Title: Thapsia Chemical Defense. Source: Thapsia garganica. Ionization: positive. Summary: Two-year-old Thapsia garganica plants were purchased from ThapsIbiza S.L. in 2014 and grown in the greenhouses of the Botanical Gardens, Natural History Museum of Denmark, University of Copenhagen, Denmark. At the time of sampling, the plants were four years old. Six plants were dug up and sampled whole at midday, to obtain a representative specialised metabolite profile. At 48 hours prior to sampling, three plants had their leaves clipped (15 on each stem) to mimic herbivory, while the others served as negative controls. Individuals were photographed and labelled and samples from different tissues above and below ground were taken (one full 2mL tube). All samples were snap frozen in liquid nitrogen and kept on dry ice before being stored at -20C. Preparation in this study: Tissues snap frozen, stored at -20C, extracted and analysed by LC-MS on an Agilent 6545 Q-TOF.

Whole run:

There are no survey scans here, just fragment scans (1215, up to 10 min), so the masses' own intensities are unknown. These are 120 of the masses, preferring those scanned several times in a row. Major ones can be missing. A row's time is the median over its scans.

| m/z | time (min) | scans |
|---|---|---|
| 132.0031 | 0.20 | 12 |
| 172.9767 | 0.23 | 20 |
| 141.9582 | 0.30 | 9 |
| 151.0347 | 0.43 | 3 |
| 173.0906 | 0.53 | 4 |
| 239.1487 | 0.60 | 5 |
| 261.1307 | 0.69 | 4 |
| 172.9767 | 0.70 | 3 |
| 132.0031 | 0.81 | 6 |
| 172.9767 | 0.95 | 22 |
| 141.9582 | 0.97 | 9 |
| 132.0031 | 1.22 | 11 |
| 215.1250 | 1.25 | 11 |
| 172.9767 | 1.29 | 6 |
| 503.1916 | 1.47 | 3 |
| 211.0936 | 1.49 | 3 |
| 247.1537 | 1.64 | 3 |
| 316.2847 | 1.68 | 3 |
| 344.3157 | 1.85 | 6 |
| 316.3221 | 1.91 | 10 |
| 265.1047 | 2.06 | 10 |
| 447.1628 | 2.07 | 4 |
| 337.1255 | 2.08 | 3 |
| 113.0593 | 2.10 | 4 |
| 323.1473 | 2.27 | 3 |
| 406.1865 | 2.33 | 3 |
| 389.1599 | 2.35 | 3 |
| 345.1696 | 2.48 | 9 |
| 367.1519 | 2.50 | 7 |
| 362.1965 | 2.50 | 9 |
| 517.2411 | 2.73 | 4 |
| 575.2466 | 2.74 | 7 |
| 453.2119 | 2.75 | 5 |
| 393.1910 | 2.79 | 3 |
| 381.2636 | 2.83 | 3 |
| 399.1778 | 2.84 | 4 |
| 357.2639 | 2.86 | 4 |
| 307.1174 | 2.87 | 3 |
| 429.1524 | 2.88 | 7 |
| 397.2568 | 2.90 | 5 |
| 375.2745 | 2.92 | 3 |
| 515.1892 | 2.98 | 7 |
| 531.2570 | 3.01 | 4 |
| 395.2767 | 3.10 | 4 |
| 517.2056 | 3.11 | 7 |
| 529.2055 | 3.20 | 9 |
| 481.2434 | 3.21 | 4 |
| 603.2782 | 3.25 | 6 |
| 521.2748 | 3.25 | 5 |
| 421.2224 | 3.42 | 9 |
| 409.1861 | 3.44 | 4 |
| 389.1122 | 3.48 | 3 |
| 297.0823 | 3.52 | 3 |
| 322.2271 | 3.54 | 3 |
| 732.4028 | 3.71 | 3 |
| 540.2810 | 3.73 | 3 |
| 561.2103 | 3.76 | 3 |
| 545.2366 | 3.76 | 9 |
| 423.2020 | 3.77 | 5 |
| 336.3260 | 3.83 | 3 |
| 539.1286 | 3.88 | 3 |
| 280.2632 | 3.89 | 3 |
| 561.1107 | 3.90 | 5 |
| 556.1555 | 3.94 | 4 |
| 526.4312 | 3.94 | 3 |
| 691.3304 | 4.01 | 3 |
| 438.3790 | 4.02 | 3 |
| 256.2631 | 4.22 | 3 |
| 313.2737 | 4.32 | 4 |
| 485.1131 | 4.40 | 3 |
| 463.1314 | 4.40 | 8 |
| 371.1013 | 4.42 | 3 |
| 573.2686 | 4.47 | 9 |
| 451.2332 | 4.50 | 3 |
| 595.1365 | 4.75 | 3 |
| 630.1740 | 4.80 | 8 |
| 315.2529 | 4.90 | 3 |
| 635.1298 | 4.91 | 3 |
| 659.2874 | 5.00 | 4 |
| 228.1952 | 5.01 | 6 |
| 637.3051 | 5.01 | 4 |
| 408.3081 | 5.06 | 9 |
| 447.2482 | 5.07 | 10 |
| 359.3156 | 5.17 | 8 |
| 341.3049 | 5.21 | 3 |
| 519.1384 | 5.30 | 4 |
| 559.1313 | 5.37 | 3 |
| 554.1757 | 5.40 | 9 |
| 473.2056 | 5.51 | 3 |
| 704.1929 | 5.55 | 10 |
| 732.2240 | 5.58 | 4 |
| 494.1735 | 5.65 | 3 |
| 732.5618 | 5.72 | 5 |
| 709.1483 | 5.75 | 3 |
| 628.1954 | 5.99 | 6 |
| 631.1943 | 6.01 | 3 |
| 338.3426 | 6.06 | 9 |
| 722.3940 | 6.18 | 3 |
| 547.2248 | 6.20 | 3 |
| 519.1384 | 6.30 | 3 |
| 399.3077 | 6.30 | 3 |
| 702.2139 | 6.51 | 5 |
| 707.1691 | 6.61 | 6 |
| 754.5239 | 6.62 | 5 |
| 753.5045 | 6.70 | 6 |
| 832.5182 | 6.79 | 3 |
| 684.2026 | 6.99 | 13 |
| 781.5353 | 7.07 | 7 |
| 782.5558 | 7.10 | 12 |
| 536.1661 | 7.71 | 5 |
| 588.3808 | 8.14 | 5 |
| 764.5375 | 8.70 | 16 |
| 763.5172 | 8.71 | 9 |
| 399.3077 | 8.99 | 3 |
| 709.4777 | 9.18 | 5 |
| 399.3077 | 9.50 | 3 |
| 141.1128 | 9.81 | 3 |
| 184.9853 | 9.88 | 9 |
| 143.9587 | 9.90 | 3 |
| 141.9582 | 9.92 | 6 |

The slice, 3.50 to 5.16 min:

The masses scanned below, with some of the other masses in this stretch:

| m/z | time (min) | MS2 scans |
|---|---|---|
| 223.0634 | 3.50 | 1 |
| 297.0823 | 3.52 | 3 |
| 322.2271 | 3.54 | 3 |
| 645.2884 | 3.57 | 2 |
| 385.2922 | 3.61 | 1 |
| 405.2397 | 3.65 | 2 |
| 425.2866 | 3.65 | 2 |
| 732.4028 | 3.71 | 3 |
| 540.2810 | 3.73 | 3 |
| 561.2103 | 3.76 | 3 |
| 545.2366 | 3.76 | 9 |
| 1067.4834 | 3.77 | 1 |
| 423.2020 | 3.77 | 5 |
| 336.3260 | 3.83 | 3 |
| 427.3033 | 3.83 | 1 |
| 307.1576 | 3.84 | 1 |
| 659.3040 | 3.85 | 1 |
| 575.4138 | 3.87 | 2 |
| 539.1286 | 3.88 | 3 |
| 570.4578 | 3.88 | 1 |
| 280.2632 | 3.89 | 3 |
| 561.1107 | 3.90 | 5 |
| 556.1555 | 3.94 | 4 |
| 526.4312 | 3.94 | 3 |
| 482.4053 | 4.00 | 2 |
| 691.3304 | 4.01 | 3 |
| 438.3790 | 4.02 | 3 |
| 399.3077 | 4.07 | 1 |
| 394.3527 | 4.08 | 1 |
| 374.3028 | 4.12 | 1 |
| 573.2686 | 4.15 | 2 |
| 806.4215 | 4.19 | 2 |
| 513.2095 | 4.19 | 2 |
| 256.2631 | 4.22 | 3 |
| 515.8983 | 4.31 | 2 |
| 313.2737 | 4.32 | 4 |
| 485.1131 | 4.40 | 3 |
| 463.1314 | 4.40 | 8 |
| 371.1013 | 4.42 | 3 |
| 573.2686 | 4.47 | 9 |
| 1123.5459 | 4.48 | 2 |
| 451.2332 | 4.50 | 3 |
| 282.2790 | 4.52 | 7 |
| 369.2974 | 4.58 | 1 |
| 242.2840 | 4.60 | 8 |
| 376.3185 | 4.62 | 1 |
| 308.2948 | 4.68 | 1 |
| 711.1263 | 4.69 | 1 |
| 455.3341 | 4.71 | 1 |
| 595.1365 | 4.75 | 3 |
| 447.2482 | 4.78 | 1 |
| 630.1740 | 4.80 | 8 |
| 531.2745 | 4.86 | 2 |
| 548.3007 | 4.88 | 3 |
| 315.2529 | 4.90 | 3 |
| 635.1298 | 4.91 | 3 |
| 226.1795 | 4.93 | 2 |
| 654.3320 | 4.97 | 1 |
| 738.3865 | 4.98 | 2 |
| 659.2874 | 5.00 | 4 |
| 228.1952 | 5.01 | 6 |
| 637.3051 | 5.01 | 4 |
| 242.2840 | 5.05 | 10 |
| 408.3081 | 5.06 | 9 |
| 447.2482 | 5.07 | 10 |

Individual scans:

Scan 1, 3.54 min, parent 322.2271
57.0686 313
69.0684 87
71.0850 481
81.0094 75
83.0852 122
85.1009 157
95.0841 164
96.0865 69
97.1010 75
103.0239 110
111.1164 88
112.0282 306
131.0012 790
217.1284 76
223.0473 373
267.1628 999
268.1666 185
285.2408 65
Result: Small ions: 111.1164 C8H15+, 97.1010 C7H13+, 85.1009 C6H13+, 83.0852 C6H11+, 71.0850 C5H11+, 57.0686 C4H9+. Formula: undetermined. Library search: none.

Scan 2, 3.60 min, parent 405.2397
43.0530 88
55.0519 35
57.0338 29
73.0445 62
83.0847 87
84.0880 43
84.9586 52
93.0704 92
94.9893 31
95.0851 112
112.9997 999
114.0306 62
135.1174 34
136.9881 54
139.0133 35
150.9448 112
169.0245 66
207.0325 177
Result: Small ions: 95.0851 C7H11+, 93.0704 C7H9+, 83.0847 C6H11+, 43.0530 C3H7+. Formula: undetermined. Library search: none.

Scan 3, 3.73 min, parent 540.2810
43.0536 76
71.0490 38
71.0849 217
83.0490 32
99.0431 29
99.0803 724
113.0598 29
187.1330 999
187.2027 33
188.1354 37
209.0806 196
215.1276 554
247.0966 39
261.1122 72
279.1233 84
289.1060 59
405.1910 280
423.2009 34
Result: Ion C27H42NO10+, likely [M+NH4]+ of C27H38O10; structure open.
Peak formulas, by exact mass:
  43.0536 = C3H7+
  71.0849 = C5H11+
  99.0803 = C6H11O+
  187.1330 = C10H19O3+
  209.0806 = C11H13O4+
  215.1276 = C11H19O4+
  261.1122 = C15H17O4+
  279.1233 = C15H19O5+
  289.1060 = C16H17O5+
  405.1910 = C22H29O7+
Ranked candidates for C27H38O10 [M+NH4]+:
  Neohelmanthicin C, CC=C(C)C(=O)OC(c1cc(OC)c2c(c1)OCO2)C(C)OC(=O)C(C)(O)C(C)OC(=O)CCCCC, p=48%
  not listed, p=52%

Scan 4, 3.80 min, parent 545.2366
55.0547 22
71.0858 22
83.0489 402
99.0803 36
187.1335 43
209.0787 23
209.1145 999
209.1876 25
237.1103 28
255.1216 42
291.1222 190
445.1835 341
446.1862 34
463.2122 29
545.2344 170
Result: Elutes with scan 3, and together they fit one molecule, C27H38O10, as [M+NH4]+ there and [M+Na]+ here. [M+Na]+ of C27H38O10, probably Neohelmanthicin C, CC=C(C)C(=O)OC(c1cc(OC)c2c(c1)OCO2)C(C)OC(=O)C(C)(O)C(C)OC(=O)CCCCC. Class: Benzodioxoles.
Peak formulas, by exact mass:
  83.0489 = C5H7O+ from *C(=O)C(C)=CC
  187.1335 = C10H19O3+ from *C(C)(O)C(C)OC(=O)CCCCC
  209.1145 = C10H18NaO3+
  291.1222 = C16H19O5+ from *C(C)C(OC(=O)C(C)=CC)c1cc(OC)c2c(c1)OCO2
  545.2344 = C27H38NaO10+ precursor
Ranked candidates for C27H38O10 [M+Na]+:
  Neohelmanthicin C, CC=C(C)C(=O)OC(c1cc(OC)c2c(c1)OCO2)C(C)OC(=O)C(C)(O)C(C)OC(=O)CCCCC, p=73%
  not listed, p=27%

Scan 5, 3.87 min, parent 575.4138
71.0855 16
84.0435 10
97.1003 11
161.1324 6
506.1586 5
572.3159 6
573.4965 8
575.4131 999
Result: Ion C29H60NaO9+, likely [M+Na]+ of C29H60O9; structure open. Class: Organooxygen compounds. This ion alone may not settle the call.
Peak formulas, by exact mass:
  71.0855 = C5H11+
  97.1003 = C7H13+
  161.1324 = C12H17+
  575.4131 = C29H60NaO9+ precursor

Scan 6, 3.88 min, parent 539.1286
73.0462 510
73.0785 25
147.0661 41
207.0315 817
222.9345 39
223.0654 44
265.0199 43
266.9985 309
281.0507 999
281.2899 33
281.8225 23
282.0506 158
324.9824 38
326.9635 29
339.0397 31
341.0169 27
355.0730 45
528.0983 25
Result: Reads as siloxane background ion.

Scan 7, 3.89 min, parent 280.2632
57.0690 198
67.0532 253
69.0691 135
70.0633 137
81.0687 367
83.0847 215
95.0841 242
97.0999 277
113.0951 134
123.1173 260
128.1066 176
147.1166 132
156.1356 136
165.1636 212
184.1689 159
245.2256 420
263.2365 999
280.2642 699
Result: Tentatively the lipid FA 18:2 amide (C18H33NO, [M+H]+).
Peak formulas, by exact mass:
  57.0690 = C4H9+
  67.0532 = C5H7+
  69.0691 = C5H9+
  81.0687 = C6H9+
  83.0847 = C6H11+
  95.0841 = C7H11+
  97.0999 = C7H13+
  113.0951 = C7H13O+
  123.1173 = C9H15+
  128.1066 = C7H14NO+
  147.1166 = C11H15+
  165.1636 = C12H21+
  184.1689 = C11H22NO+ loss of C7H12
  245.2256 = C18H29+ loss of H2O + NH3
  263.2365 = C18H31O+ loss of NH3
  280.2642 = C18H34NO+ precursor

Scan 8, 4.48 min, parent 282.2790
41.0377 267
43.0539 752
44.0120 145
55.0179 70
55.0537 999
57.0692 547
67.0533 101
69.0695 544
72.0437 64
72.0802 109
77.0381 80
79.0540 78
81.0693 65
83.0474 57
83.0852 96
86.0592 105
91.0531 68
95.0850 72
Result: Ion C18H36NO+, likely [M+H]+ of C18H35NO; structure open.
Peak formulas, by exact mass:
  41.0377 = C3H5+
  43.0539 = C3H7+
  44.0120 = CH2NO+
  55.0179 = C3H3O+
  55.0537 = C4H7+
  57.0692 = C4H9+
  67.0533 = C5H7+
  69.0695 = C5H9+
  72.0437 = C3H6NO+
  72.0802 = C4H10N+
  77.0381 = C6H5+
  79.0540 = C6H7+
  81.0693 = C6H9+
  83.0852 = C6H11+
  86.0592 = C4H8NO+
  91.0531 = C7H7+
  95.0850 = C7H11+

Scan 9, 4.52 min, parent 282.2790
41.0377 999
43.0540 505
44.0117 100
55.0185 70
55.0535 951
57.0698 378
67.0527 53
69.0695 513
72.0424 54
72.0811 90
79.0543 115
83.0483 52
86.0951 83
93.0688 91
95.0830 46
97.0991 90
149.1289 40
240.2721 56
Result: The ion is C18H36NO+.
Peak formulas, by exact mass:
  41.0377 = C3H5+
  43.0540 = C3H7+
  55.0185 = C3H3O+
  55.0535 = C4H7+
  57.0698 = C4H9+
  69.0695 = C5H9+
  72.0811 = C4H10N+
  79.0543 = C6H7+
  83.0483 = C5H7O+
  86.0951 = C5H12N+
  93.0688 = C7H9+

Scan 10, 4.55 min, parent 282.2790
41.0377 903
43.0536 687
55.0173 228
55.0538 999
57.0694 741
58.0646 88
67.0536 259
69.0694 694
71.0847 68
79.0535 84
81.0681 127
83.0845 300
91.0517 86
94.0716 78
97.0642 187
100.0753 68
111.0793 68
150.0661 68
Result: The ion is C18H36NO+.
Peak formulas, by exact mass:
  41.0377 = C3H5+
  43.0536 = C3H7+
  55.0173 = C3H3O+
  55.0538 = C4H7+
  57.0694 = C4H9+
  58.0646 = C3H8N+
  67.0536 = C5H7+
  69.0694 = C5H9+
  71.0847 = C5H11+
  79.0535 = C6H7+
  83.0845 = C6H11+
  97.0642 = C6H9O+
  100.0753 = C5H10NO+
  111.0793 = C7H11O+

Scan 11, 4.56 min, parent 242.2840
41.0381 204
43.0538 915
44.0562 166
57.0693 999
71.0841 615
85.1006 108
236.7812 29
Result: The ion is C16H36N+. Class: Organonitrogen compounds.
Peak formulas, by exact mass:
  41.0381 = C3H5+
  43.0538 = C3H7+
  57.0693 = C4H9+
  85.1006 = C6H13+

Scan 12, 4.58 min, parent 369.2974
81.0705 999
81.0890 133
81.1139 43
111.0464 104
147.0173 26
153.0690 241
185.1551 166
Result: Small ions: 81.0705 C6H9+. Tentative formulas, best first: C22H41O4+ 0.22. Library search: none.

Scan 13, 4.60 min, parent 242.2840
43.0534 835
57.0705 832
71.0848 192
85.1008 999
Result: The ion is C16H36N+. Class: Organonitrogen compounds.
Peak formulas, by exact mass:
  43.0534 = C3H7+
  57.0705 = C4H9+
  71.0848 = C5H11+
  85.1008 = C6H13+

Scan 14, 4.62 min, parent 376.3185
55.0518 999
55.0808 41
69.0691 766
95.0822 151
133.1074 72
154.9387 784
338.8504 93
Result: The ion is C22H43NNaO2+. This ion alone may not settle the call. Some main peaks are unassigned, so the spectrum may be mixed.

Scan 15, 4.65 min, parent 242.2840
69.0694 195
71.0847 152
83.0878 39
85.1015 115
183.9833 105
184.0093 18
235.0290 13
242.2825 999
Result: The ion is C16H36N+. Class: Organonitrogen compounds.
Peak formulas, by exact mass:
  69.0694 = C5H9+
  71.0847 = C5H11+
  85.1015 = C6H13+
  242.2825 = C16H36N+ precursor

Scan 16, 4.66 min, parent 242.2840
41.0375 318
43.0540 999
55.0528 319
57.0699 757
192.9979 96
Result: The ion is C16H36N+.
Peak formulas, by exact mass:
  41.0375 = C3H5+
  43.0540 = C3H7+
  57.0699 = C4H9+

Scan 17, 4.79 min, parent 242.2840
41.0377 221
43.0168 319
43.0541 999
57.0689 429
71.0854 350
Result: The ion is C16H36N+. Class: Organonitrogen compounds.
Peak formulas, by exact mass:
  41.0377 = C3H5+
  43.0541 = C3H7+
  57.0689 = C4H9+
  71.0854 = C5H11+

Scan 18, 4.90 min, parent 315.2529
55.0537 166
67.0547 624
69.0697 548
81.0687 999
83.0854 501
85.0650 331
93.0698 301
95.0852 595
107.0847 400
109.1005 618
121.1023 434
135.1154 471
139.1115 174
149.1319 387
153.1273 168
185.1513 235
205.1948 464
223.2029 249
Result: Ion C18H35O4+, likely [M+H]+ of C18H34O4; structure open.
Peak formulas, by exact mass:
  55.0537 = C4H7+
  67.0547 = C5H7+
  69.0697 = C5H9+
  81.0687 = C6H9+
  83.0854 = C6H11+
  85.0650 = C5H9O+
  93.0698 = C7H9+
  95.0852 = C7H11+
  107.0847 = C8H11+
  109.1005 = C8H13+
  135.1154 = C10H15+
  139.1115 = C9H15O+
  149.1319 = C11H17+
  153.1273 = C10H17O+
  205.1948 = C15H25+

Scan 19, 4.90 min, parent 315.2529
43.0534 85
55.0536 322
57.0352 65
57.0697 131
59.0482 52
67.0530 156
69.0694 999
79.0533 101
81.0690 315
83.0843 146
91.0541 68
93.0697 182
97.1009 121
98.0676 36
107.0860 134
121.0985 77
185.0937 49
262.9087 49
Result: Formula C18H34O4, ion [M+H]+. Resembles Dibutyl sebacate (C(CC)COC(=O)CCCCCCCCC(=O)OCCCC) but not peak for peak; possibly an isomer. (Lipids and lipid-like molecules > Fatty Acyls).
Peak formulas, by exact mass:
  55.0536 = C4H7+
  57.0697 = C4H9+
  59.0482 = C3H7O+
  67.0530 = C5H7+
  69.0694 = C5H9+
  79.0533 = C6H7+
  81.0690 = C6H9+
  83.0843 = C6H11+
  91.0541 = C7H7+
  93.0697 = C7H9+
  97.1009 = C7H13+
  107.0860 = C8H11+

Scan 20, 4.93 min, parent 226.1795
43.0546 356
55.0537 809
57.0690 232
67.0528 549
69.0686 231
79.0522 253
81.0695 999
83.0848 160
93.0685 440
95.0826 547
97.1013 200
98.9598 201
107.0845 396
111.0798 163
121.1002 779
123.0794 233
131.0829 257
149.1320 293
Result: The ion is C13H24NO2+.
Peak formulas, by exact mass:
  43.0546 = C3H7+
  55.0537 = C4H7+
  57.0690 = C4H9+
  69.0686 = C5H9+
  81.0695 = C6H9+
  83.0848 = C6H11+
  93.0685 = C7H9+
  97.1013 = C7H13+
  107.0845 = C8H11+
  111.0798 = C7H11O+
  121.1002 = C9H13+
  123.0794 = C8H11O+
  149.1320 = C11H17+ loss of C2H7NO2

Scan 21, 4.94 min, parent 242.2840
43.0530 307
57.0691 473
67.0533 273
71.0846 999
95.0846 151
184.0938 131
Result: The ion is C16H36N+. Class: Organonitrogen compounds.
Peak formulas, by exact mass:
  43.0530 = C3H7+
  57.0691 = C4H9+
  71.0846 = C5H11+

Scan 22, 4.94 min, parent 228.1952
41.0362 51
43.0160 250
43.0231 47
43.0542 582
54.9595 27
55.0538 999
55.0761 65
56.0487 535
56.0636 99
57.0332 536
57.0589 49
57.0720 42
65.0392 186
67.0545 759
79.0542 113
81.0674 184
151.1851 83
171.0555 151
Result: The ion is C13H26NO2+.
Peak formulas, by exact mass:
  43.0542 = C3H7+
  55.0538 = C4H7+
  56.0487 = C3H6N+
  57.0332 = C3H5O+
  65.0392 = C5H5+
  67.0545 = C5H7+
  79.0542 = C6H7+

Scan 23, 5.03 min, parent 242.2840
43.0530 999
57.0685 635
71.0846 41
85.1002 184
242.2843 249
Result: The ion is C16H36N+. Class: Organonitrogen compounds.
Peak formulas, by exact mass:
  43.0530 = C3H7+
  71.0846 = C5H11+
  85.1002 = C6H13+
  242.2843 = C16H36N+ precursor

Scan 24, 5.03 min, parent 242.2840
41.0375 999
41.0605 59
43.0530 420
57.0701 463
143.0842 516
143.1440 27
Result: The ion is C16H36N+. Class: Organonitrogen compounds.
Peak formulas, by exact mass:
  41.0375 = C3H5+
  43.0530 = C3H7+
  57.0701 = C4H9+

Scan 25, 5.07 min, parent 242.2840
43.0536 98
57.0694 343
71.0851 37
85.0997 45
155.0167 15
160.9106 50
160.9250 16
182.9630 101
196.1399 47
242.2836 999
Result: The ion is C16H36N+. Class: Organonitrogen compounds.
Peak formulas, by exact mass:
  43.0536 = C3H7+
  57.0694 = C4H9+
  71.0851 = C5H11+
  242.2836 = C16H36N+ precursor

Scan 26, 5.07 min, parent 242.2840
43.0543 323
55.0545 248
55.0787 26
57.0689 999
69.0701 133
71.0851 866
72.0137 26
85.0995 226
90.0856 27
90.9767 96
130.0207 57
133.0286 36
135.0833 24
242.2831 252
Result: The ion is C16H36N+. Class: Organonitrogen compounds.
Peak formulas, by exact mass:
  43.0543 = C3H7+
  55.0545 = C4H7+
  57.0689 = C4H9+
  69.0701 = C5H9+
  71.0851 = C5H11+
  242.2831 = C16H36N+ precursor

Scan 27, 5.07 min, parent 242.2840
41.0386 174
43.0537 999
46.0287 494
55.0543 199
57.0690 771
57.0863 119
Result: The ion is C16H36N+. Class: Organonitrogen compounds.
Peak formulas, by exact mass:
  41.0386 = C3H5+
  43.0537 = C3H7+
  55.0543 = C4H7+
  57.0690 = C4H9+

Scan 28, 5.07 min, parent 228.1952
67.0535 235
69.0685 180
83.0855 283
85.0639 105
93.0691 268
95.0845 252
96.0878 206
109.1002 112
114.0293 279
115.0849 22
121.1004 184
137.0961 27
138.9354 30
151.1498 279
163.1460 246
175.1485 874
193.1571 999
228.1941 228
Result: The ion is C13H26NO2+.
Peak formulas, by exact mass:
  67.0535 = C5H7+
  83.0855 = C6H11+
  85.0639 = C5H9O+
  93.0691 = C7H9+
  95.0845 = C7H11+
  109.1002 = C8H13+
  121.1004 = C9H13+
  175.1485 = C13H19+ loss of 2 H2O + NH3
  193.1571 = C13H21O+ loss of H2O + NH3
  228.1941 = C13H26NO2+ precursor

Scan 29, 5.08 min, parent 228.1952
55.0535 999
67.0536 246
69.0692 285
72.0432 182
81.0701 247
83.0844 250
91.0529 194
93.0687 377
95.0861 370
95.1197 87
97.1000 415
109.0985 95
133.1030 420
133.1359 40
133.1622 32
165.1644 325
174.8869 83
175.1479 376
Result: The ion is C13H26NO2+.
Peak formulas, by exact mass:
  55.0535 = C4H7+
  67.0536 = C5H7+
  69.0692 = C5H9+
  72.0432 = C3H6NO+
  81.0701 = C6H9+
  83.0844 = C6H11+
  91.0529 = C7H7+
  93.0687 = C7H9+
  95.0861 = C7H11+
  97.1000 = C7H13+
  165.1644 = C12H21+ loss of CH5NO2
  175.1479 = C13H19+ loss of 2 H2O + NH3

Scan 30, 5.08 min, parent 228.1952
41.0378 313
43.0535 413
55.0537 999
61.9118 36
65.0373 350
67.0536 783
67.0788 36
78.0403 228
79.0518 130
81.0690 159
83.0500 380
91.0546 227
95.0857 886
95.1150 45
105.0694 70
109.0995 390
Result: The ion is C13H26NO2+.
Peak formulas, by exact mass:
  41.0378 = C3H5+
  43.0535 = C3H7+
  55.0537 = C4H7+
  65.0373 = C5H5+
  67.0536 = C5H7+
  81.0690 = C6H9+
  83.0500 = C5H7O+
  91.0546 = C7H7+
  95.0857 = C7H11+
  105.0694 = C8H9+

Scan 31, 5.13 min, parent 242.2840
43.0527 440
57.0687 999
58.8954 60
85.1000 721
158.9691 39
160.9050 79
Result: The ion is C16H36N+.
Peak formulas, by exact mass:
  57.0687 = C4H9+
  85.1000 = C6H13+

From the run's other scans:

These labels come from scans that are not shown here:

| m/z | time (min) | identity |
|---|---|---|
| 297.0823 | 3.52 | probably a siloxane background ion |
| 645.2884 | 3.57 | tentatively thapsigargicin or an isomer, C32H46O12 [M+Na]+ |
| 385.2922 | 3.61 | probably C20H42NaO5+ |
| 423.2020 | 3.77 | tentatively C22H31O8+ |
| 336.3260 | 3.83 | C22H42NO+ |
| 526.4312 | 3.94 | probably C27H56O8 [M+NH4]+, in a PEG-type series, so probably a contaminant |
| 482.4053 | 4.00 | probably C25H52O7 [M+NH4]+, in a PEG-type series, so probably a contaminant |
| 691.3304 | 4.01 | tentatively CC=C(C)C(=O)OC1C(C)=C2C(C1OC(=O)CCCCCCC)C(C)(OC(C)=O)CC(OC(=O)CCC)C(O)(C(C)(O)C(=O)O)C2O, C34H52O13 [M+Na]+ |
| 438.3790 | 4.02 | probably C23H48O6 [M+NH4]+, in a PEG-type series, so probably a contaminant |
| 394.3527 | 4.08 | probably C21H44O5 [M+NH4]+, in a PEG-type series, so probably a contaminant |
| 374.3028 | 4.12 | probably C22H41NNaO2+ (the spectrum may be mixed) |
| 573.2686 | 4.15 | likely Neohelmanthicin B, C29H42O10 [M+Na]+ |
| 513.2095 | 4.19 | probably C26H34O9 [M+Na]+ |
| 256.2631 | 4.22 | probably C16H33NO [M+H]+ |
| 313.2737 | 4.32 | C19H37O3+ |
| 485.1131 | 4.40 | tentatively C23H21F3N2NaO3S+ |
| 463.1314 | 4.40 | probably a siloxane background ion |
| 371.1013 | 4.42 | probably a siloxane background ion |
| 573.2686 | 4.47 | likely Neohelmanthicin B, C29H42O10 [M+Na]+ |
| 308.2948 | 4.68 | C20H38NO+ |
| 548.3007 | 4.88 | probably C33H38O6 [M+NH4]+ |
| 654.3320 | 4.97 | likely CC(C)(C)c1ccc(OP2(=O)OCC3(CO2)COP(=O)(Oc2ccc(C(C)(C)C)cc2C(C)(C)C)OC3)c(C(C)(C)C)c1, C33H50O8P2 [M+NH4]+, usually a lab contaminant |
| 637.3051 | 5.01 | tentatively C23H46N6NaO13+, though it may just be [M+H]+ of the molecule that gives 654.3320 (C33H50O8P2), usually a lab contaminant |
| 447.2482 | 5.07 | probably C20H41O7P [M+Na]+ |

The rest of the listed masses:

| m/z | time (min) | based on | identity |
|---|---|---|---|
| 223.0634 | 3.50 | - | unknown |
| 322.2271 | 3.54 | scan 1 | unknown |
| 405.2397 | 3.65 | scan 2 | unknown |
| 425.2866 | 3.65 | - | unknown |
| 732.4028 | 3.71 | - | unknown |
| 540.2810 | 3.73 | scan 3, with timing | probably [M+NH4]+ of the molecule that gives 545.2366 (likely Neohelmanthicin C) |
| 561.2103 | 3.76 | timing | probably [M+K]+ of the molecule that gives 545.2366 (likely Neohelmanthicin C) |
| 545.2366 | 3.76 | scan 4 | likely Neohelmanthicin C, C27H38O10 [M+Na]+ |
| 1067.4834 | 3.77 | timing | probably [2M+Na]+ of the molecule that gives 545.2366 (likely Neohelmanthicin C) |
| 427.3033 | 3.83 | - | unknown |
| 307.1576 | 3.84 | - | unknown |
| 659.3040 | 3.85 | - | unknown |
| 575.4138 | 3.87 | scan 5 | probably C29H60O9 [M+Na]+ |
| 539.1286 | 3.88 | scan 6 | probably a siloxane background ion |
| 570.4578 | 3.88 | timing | probably [M+NH4]+ of the molecule that gives 575.4138 (C29H60O9) |
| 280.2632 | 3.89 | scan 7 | tentatively FA 18:2 amide, C18H33NO [M+H]+ |
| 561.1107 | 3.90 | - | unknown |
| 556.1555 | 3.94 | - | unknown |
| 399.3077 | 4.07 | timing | probably [M+Na]+ of the molecule that gives 394.3527 (C21H44O5), in a PEG-type series, so probably a contaminant |
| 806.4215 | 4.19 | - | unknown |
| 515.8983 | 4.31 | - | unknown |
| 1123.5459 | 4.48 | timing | probably [2M+Na]+ of the molecule that gives 573.2686 (likely Neohelmanthicin B) |
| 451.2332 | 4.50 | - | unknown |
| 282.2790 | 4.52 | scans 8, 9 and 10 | probably C18H35NO [M+H]+ |
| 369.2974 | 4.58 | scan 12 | unknown |
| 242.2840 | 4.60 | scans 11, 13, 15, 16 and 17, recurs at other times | C16H36N+ (perhaps background, or a peak's tail) |
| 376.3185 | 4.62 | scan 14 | probably C22H43NNaO2+ (the spectrum may be mixed) |
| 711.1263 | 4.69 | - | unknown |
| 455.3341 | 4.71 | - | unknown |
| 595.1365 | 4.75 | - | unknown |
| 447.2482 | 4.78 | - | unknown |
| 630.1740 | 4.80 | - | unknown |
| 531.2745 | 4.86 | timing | probably [M+H]+ of the molecule that gives 548.3007 (C33H38O6) |
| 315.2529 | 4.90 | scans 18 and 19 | tentatively Dibutyl sebacate or an isomer, C18H34O4 [M+H]+, usually a lab contaminant |
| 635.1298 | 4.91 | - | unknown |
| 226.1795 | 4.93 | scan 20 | C13H24NO2+ |
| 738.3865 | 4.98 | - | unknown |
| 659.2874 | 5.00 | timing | probably [M+Na]+ of the molecule that gives 654.3320 (C33H50O8P2), usually a lab contaminant |
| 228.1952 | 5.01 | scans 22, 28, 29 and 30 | C13H26NO2+ |
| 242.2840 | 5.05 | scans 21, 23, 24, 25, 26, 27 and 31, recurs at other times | C16H36N+ (perhaps background, or a peak's tail) |
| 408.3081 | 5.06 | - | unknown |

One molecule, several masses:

- At 3.76 min, 4 masses probably come from one molecule, likely Neohelmanthicin C (C27H38O10): 545.2366 [M+Na]+, 540.2810 [M+NH4]+, 561.2103 [M+K]+ and 1067.4834 [2M+Na]+.
- At 3.87 min, 2 masses probably come from one molecule, C29H60O9: 575.4138 [M+Na]+ and 570.4578 [M+NH4]+.
- At 4.08 min, 2 masses probably come from one molecule, C21H44O5, in a PEG-type series, so probably a contaminant: 394.3527 [M+NH4]+ and 399.3077 [M+Na]+.
- At 4.47 min, 2 masses probably come from one molecule, likely Neohelmanthicin B (C29H42O10): 573.2686 [M+Na]+ and 1123.5459 [2M+Na]+.
- At 4.88 min, 2 masses probably come from one molecule, C33H38O6: 548.3007 [M+NH4]+ and 531.2745 [M+H]+.
- At 4.97 min, 2 masses probably come from one molecule, likely CC(C)(C)c1ccc(OP2(=O)OCC3(CO2)COP(=O)(Oc2ccc(C(C)(C)C)cc2C(C)(C)C)OC3)c(C(C)(C)C)c1 (C33H50O8P2), usually a lab contaminant: 654.3320 [M+NH4]+ and 659.2874 [M+Na]+.